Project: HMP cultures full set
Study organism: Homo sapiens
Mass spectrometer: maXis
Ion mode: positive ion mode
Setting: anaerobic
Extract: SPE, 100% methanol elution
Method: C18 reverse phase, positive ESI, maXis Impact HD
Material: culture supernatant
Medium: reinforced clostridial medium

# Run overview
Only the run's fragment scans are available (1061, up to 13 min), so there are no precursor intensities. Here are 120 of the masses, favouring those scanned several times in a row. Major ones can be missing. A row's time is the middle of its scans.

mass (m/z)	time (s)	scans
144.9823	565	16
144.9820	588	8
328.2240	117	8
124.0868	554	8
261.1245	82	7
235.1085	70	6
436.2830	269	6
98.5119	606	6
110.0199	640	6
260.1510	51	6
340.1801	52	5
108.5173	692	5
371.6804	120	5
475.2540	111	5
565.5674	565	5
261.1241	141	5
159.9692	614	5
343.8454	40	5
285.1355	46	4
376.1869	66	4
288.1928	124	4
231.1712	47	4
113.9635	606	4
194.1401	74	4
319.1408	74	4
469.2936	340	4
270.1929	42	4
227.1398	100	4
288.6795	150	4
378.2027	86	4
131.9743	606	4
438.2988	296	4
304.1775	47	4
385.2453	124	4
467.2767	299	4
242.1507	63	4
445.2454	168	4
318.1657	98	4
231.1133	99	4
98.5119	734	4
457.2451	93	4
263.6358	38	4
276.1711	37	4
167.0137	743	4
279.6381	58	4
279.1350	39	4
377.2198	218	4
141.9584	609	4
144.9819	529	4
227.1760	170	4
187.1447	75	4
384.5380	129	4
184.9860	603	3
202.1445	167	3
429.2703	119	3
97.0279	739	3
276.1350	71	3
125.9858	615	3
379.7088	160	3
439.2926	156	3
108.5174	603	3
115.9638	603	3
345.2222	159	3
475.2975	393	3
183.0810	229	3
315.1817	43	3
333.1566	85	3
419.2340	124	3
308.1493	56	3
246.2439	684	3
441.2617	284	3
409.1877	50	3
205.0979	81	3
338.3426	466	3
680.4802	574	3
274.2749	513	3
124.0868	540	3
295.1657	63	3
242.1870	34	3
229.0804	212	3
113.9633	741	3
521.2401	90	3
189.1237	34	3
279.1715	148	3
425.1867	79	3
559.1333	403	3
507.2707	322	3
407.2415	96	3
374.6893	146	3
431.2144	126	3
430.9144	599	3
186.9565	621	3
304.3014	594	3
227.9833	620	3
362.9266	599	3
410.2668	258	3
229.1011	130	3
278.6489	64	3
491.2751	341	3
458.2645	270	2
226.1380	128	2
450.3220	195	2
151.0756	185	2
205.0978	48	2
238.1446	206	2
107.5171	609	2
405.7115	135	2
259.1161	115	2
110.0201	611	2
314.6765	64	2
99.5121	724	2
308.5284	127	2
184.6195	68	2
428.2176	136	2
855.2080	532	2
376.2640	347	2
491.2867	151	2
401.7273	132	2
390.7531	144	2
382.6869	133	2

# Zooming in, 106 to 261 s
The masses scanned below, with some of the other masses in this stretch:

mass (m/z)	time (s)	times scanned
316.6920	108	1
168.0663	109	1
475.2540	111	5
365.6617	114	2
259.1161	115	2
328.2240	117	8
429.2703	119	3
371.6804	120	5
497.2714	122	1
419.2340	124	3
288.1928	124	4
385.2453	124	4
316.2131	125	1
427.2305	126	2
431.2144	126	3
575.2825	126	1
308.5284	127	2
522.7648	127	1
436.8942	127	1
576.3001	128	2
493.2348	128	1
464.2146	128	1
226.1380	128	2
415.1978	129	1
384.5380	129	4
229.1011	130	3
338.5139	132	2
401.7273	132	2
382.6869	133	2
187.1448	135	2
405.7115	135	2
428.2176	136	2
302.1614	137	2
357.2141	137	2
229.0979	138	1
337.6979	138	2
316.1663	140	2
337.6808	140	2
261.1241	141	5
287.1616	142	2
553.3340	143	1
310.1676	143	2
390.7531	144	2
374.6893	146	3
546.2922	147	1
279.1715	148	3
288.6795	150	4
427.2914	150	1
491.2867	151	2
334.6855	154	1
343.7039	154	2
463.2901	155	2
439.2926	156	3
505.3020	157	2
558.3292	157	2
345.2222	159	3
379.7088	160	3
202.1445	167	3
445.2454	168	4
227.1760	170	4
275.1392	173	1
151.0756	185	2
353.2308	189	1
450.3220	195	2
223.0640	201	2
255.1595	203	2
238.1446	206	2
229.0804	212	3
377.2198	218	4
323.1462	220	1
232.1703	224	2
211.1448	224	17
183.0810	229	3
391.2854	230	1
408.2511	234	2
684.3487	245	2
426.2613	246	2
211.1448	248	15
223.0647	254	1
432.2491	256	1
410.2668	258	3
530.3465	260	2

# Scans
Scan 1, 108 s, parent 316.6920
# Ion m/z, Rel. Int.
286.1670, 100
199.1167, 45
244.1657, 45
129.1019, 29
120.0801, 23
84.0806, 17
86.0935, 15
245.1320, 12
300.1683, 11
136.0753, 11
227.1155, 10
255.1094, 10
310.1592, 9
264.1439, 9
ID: Low-mass fragments fit 84.0806 C5H10N+. No confident formula. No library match.

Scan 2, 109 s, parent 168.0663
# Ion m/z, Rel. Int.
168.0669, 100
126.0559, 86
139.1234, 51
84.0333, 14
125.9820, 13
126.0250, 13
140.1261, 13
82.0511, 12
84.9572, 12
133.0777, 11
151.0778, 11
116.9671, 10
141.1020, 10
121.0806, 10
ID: Mass differences fit C2H2O to 126.0559. No confident formula. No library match.

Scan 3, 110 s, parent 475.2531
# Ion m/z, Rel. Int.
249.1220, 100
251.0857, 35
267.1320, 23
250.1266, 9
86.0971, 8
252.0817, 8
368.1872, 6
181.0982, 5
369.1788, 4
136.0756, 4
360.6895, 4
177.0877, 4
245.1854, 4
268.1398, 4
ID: Composition C22H36N4NaO6+; not identified further.

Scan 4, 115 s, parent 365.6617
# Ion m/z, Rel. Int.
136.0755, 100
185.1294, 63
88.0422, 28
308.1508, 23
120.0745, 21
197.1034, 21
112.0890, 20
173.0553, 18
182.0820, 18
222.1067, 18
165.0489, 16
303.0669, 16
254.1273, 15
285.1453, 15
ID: Low-mass fragments fit 136.0755 C8H10NO+. No confident formula. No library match.

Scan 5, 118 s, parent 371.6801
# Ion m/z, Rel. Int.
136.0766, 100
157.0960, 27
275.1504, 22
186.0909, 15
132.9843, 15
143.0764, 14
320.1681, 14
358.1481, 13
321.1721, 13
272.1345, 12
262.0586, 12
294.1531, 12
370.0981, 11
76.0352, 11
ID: No confident formula. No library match.

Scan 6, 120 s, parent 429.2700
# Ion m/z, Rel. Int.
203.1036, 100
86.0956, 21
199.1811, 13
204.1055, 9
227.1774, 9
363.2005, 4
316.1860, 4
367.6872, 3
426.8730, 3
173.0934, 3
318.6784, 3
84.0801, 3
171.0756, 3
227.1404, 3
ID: Ion formula probably C20H37N4O6+. This scan alone may not settle the call.

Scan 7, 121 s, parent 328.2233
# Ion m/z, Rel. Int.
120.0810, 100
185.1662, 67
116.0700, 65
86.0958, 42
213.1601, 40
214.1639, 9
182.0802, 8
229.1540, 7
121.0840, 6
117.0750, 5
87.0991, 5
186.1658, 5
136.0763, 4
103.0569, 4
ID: C16H30N3O4+; most likely C16H29N3O4 as [M+H]+. No structure assigned. Estimated probability 0.95.
Possible structures for C16H29N3O4 [M+H]+ (probability):
  Val-Leu-Pro, CC(C)CC(NC(=O)C(N)C(C)C)C(=O)N1CCCC1C(=O)O 0.29
  Val-Ile-Pro, CCC(C)C(NC(=O)C(N)C(C)C)C(=O)N1CCCC1C(=O)O 0.14
  Ile-Val-Pro, CCC(C)C(N)C(=O)NC(C(=O)N1CCCC1C(=O)O)C(C)C 0.06
  Leu-Val-Pro, CC(C)CC(N)C(=O)NC(C(=O)N1CCCC1C(=O)O)C(C)C 0.05
  not listed 0.46
Assigned peaks:
  m/z 86.0958 C5H12N+
  m/z 116.0700 C5H10NO2+
  m/z 120.0810 C8H10N+
  m/z 136.0763 C8H10NO+
  m/z 182.0802 C9H12NO3+
  m/z 213.1601 C11H21N2O2+
  m/z 229.1540 C11H21N2O3+ (loss of C5H9NO)

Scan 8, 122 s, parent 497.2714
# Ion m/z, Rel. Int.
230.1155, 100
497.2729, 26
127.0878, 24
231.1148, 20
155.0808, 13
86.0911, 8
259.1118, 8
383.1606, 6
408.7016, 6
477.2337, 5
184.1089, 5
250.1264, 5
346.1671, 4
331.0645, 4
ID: C22H37N6O7+; most likely C22H36N6O7 as [M+H]+. No structure assigned. This scan alone may not settle the call. Estimated probability 0.87.
Possible structures for C22H36N6O7 [M+H]+ (probability):
  CCC(C)C(NC(=O)C1CCCN1C(=O)CN)C(=O)N1CCCC1C(=O)NC(CC(N)=O)C(=O)O 0.19
  CCC(C)C(NC(=O)CNC(=O)C1CCCN1)C(=O)N1CCCC1C(=O)NC(CC(N)=O)C(=O)O (in silico) 0.03
  not listed 0.78
Assigned peaks:
  m/z 155.0808 C7H11N2O2+
  m/z 497.2729 C22H37N6O7+ (precursor)

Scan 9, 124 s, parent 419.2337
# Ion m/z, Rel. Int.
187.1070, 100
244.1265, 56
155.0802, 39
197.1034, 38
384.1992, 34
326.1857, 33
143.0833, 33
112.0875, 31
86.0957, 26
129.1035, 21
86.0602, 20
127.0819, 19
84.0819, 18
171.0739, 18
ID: Ion formula probably C26H31N2O3+.

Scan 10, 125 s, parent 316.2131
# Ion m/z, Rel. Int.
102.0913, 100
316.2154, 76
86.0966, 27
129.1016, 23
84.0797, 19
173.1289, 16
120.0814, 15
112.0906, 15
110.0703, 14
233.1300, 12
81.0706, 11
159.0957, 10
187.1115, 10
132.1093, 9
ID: Low-mass fragments fit 102.0913 C5H12NO+, 86.0966 C5H12N+. No confident formula. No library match.

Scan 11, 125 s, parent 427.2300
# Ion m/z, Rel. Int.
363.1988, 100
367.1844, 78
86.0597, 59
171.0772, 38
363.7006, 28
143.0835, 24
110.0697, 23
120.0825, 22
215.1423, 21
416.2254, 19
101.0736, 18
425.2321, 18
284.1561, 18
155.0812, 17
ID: Low-mass fragments fit 155.0812 C7H11N2O2+, 86.0597 C4H8NO+. No confident formula. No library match.

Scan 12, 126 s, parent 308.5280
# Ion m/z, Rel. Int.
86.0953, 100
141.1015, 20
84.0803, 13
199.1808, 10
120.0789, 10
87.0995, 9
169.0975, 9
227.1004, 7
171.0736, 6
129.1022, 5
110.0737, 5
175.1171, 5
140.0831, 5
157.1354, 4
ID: Low-mass fragments fit 84.0803 C5H10N+. No confident formula. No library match.

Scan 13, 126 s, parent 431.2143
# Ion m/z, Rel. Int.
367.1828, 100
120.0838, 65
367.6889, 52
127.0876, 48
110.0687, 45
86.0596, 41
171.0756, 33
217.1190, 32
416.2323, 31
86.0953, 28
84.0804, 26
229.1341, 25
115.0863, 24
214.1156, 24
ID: Ion formula probably C18H31N4O8+. The call may need more than this one scan.

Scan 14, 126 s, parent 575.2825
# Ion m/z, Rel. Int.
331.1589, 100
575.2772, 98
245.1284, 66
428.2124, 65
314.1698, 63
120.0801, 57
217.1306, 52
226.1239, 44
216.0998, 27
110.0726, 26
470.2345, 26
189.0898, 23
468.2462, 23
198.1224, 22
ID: No confident formula. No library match.

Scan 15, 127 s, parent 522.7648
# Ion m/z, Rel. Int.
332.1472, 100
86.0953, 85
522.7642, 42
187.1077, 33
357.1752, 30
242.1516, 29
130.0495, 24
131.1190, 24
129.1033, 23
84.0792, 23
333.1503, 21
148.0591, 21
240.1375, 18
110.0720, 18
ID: Low-mass fragments fit 130.0495 C5H8NO3+. No confident formula. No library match.

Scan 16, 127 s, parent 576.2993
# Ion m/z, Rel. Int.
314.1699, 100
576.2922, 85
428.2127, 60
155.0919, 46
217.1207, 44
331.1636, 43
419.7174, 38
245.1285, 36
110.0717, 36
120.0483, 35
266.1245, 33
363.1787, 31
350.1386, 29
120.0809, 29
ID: Low-mass fragments fit 120.0809 C8H10N+. No confident formula. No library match.

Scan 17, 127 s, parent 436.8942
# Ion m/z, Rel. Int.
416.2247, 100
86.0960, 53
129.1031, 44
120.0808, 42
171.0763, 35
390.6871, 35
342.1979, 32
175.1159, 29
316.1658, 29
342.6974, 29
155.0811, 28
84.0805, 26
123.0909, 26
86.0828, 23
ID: Low-mass fragments fit 171.0763 C7H11N2O3+, 155.0811 C7H11N2O2+, 120.0808 C8H10N+, 86.0960 C5H12N+, 84.0805 C5H10N+. No confident formula. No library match.

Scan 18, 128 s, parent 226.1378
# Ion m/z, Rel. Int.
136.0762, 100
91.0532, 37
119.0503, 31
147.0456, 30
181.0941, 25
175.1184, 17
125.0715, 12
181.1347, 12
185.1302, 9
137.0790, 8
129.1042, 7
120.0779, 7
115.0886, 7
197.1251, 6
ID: No confident formula. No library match.

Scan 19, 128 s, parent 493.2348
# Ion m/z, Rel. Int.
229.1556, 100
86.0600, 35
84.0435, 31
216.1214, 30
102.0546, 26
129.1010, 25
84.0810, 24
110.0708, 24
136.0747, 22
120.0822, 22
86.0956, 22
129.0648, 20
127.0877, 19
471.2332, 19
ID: Low-mass fragments fit 110.0708 C5H8N3+, 102.0546 C4H8NO2+, 86.0600 C4H8NO+, 84.0810 C5H10N+. No confident formula. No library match.

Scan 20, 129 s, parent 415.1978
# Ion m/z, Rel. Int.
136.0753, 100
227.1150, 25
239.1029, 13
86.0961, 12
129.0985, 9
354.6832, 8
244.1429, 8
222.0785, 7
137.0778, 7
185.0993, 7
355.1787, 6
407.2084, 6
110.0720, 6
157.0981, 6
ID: Low-mass fragments fit 136.0753 C8H10NO+, 86.0961 C5H12N+. No confident formula. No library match.

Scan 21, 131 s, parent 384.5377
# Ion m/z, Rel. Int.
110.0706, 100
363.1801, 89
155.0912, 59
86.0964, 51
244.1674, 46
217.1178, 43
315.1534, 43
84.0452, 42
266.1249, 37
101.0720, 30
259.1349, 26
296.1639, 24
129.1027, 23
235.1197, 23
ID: Low-mass fragments fit 129.1027 C6H13N2O+, 110.0706 C5H8N3+, 86.0964 C5H12N+. No confident formula. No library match.

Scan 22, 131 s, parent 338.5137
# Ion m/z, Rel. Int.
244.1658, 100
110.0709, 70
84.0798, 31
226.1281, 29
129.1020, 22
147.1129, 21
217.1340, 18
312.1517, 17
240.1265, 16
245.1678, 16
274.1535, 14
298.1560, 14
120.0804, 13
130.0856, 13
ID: Low-mass fragments fit 129.1020 C6H13N2O+, 120.0804 C8H10N+, 110.0709 C5H8N3+. No confident formula. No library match.

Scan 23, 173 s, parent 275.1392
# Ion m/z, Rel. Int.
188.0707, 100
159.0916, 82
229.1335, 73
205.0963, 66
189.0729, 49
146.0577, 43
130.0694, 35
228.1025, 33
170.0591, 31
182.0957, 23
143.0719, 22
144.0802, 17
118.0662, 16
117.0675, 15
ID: C15H19N2O3+; most likely C15H18N2O3 as [M+H]+. No structure assigned. Estimated probability 0.92. Likely class: Carboxylic acids and derivatives.
Possible structures for C15H18N2O3 [M+H]+ (probability):
  3-(1H-indol-3-yl)-2-(2-methylpropanamido)propanoic acid, CC(C)C(=O)NC(Cc1c[nH]c2ccccc12)C(=O)O 0.07
  C4:0 N-Acyl Tryptophan, CCCC(=O)NC(Cc1c[nH]c2ccccc12)C(=O)O (in silico) 0.05
  not listed 0.88
Assigned peaks:
  m/z 144.0802 C10H10N+
  m/z 159.0916 C10H11N2+
  m/z 170.0591 C11H8NO+
  m/z 182.0957 C13H12N+ (loss of C2H7NO3)
  m/z 188.0707 C11H10NO2+ (loss of C4H9NO)
  m/z 205.0963 C11H13N2O2+ (loss of C4H6O)
  m/z 228.1025 C14H14NO2+ (loss of CH5NO)
  m/z 229.1335 C14H17N2O+ (loss of CH2O2)

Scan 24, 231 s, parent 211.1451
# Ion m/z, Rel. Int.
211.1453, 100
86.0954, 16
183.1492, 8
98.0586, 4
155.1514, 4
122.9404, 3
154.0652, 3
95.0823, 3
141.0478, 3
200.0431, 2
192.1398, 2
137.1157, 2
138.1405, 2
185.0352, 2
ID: Ion formula probably C11H19N2O2+.

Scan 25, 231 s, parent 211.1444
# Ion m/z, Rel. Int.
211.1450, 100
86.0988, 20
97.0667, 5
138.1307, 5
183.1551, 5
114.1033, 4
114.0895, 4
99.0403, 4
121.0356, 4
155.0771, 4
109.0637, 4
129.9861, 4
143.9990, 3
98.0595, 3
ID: Ion formula probably C11H19N2O2+.

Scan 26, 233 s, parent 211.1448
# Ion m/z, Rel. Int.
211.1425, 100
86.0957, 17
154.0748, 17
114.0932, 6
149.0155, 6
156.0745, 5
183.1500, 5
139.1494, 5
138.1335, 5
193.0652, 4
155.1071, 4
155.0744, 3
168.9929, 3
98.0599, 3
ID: Tentatively Cyclo(proline-leucine), CC(C)CC1NC(=O)C2CCCN2C1=O or a related isomer (C11H18N2O2, [M+H]+).

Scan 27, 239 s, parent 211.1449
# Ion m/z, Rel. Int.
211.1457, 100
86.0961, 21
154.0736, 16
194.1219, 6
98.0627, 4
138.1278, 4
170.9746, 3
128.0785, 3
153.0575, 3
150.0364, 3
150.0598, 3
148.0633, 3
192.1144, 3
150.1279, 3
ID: Candidate ion formulas, none certain: C11H19N2O2+ 0.68. Top candidate: [M+H]+ of C11H18N2O2. If C11H19N2O2+: assigned product ions: 150.1279 C10H16N+, 138.1278 C9H16N+, 86.0961 C5H12N+. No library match.

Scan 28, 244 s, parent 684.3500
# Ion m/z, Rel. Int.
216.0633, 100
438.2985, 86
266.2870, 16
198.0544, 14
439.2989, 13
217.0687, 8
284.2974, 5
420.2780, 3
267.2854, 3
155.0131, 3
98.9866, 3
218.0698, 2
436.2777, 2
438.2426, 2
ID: Candidate ion formulas, none certain: C36H50N3O10+ 0.16. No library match.

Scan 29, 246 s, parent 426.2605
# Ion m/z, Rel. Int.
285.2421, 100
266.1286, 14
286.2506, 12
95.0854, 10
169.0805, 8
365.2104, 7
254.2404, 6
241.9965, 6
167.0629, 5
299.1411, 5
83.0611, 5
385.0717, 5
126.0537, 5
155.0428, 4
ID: Ion formula probably C21H36N3O6+. Estimated probability 0.57.
Assigned peaks:
  m/z 83.0611 C4H7N2+
  m/z 95.0854 C7H11+
  m/z 285.2421 C17H33O3+

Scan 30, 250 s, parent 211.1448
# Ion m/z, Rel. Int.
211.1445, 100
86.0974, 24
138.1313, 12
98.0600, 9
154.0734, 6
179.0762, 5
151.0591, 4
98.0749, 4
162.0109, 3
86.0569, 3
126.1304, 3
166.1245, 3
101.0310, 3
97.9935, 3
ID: Ion formula probably C11H19N2O2+.

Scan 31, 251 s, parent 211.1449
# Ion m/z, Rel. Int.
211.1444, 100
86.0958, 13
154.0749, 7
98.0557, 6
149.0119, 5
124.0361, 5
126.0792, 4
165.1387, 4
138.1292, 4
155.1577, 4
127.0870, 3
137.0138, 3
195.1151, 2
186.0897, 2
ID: Tentatively Cyclo(proline-leucine), CC(C)CC1NC(=O)C2CCCN2C1=O or a related isomer (C11H18N2O2, [M+H]+).

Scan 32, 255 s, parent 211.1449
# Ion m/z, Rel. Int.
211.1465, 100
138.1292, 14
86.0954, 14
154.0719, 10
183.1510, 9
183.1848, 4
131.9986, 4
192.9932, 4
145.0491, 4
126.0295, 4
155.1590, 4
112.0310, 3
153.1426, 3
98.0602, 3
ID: Low-mass fragments fit 98.0602 C5H8NO+. No confident formula. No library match.

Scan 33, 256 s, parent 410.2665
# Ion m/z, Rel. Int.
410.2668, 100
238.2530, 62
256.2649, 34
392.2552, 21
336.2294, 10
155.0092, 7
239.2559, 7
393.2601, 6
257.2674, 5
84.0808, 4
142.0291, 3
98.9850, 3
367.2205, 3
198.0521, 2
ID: [M+H]+ of LPE O-14:1, C19H40NO6P. Estimated probability 0.92.
Assigned peaks:
  m/z 84.0808 C5H10N+
  m/z 98.9850 H4O4P+
  m/z 238.2530 C16H32N+
  m/z 336.2294 C16H35NO4P+ (loss of C3H6O2)
  m/z 392.2552 C19H39NO5P+ (loss of H2O)
  m/z 410.2668 C19H41NO6P+ (precursor)

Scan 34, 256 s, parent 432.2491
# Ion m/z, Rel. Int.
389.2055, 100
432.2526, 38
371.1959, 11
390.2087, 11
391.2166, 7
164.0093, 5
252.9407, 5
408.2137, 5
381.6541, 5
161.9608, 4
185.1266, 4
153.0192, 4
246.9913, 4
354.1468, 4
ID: Appears at about the same time as scan 33, and together they fit one molecule, C19H40NO6P, as [M+H]+ there and [M+Na]+ here. That would make the ion C19H40NNaO6P+.
Assigned peaks:
  m/z 371.1959 C17H33NaO5P+ (loss of C2H7NO)
  m/z 389.2055 C17H35NaO6P+ (loss of C2H5N)
  m/z 432.2526 C19H40NNaO6P+ (precursor)

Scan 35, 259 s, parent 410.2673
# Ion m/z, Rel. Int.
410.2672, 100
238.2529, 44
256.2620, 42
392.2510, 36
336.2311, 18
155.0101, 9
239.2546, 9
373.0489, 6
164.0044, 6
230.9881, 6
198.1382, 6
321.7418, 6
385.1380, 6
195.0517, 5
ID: Likely the lipid LPE O-14:1 (C19H40NO6P, [M+H]+).

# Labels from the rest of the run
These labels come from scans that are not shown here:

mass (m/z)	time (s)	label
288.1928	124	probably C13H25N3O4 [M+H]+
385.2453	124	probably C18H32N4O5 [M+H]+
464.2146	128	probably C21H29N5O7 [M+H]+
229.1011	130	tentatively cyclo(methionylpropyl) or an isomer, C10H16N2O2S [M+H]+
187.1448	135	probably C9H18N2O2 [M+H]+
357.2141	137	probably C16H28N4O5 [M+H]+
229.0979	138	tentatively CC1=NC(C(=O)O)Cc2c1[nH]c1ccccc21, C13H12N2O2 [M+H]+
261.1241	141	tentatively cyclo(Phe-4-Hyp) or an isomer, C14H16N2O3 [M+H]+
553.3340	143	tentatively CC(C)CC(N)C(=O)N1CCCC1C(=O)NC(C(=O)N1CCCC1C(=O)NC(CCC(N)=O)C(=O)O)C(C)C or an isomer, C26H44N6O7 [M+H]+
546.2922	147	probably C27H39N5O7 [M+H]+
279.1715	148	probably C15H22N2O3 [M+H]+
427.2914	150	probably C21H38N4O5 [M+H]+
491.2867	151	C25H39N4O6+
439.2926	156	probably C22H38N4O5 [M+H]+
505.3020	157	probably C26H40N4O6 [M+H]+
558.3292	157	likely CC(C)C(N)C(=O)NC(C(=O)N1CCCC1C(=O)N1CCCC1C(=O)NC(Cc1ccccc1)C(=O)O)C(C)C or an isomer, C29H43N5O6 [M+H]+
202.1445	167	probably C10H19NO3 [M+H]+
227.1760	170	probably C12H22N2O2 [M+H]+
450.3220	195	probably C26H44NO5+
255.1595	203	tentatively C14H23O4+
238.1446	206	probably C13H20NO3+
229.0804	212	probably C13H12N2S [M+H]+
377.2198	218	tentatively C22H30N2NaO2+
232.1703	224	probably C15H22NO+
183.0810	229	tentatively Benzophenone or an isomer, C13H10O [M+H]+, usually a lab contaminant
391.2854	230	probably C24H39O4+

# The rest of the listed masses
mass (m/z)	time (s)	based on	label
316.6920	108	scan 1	unknown
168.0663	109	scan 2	unknown
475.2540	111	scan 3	probably C22H36N4NaO6+
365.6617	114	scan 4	unknown
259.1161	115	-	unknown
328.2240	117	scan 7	probably C16H29N3O4 [M+H]+
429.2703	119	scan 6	tentatively C20H37N4O6+
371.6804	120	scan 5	unknown
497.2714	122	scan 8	probably C22H36N6O7 [M+H]+
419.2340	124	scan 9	tentatively C26H31N2O3+
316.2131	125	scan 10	unknown
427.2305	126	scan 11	unknown
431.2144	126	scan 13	tentatively C18H31N4O8+
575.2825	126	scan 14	unknown
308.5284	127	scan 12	unknown
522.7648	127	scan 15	unknown
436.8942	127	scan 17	unknown
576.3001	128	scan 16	unknown
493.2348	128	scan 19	unknown
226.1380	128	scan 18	unknown
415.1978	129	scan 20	unknown
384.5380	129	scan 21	unknown
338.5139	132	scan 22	unknown
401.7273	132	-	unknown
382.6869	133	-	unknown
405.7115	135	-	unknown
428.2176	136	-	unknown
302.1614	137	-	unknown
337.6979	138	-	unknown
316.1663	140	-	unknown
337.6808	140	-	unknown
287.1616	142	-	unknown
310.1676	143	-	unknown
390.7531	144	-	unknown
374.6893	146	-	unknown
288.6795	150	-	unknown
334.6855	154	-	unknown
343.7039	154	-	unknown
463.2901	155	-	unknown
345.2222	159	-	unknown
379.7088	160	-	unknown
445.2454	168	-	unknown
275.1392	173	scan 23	probably C15H18N2O3 [M+H]+
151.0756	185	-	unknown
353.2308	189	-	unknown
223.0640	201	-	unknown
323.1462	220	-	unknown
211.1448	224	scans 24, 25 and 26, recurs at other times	tentatively Cyclo(proline-leucine) or an isomer, C11H18N2O2 [M+H]+ (perhaps background, or a peak's tail)
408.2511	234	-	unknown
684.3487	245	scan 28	unknown
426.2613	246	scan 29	tentatively C21H36N3O6+
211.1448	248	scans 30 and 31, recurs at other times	tentatively Cyclo(proline-leucine) or an isomer, C11H18N2O2 [M+H]+ (perhaps background, or a peak's tail)
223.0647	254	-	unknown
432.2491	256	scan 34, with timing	probably [M+Na]+ of the molecule that gives 410.2668 (LPE O-14:1)
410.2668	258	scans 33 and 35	LPE O-14:1, C19H40NO6P [M+H]+
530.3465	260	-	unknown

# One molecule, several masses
- At 258 s, 2 masses probably come from one molecule, LPE O-14:1 (C19H40NO6P): 410.2668 [M+H]+ and 432.2491 [M+Na]+.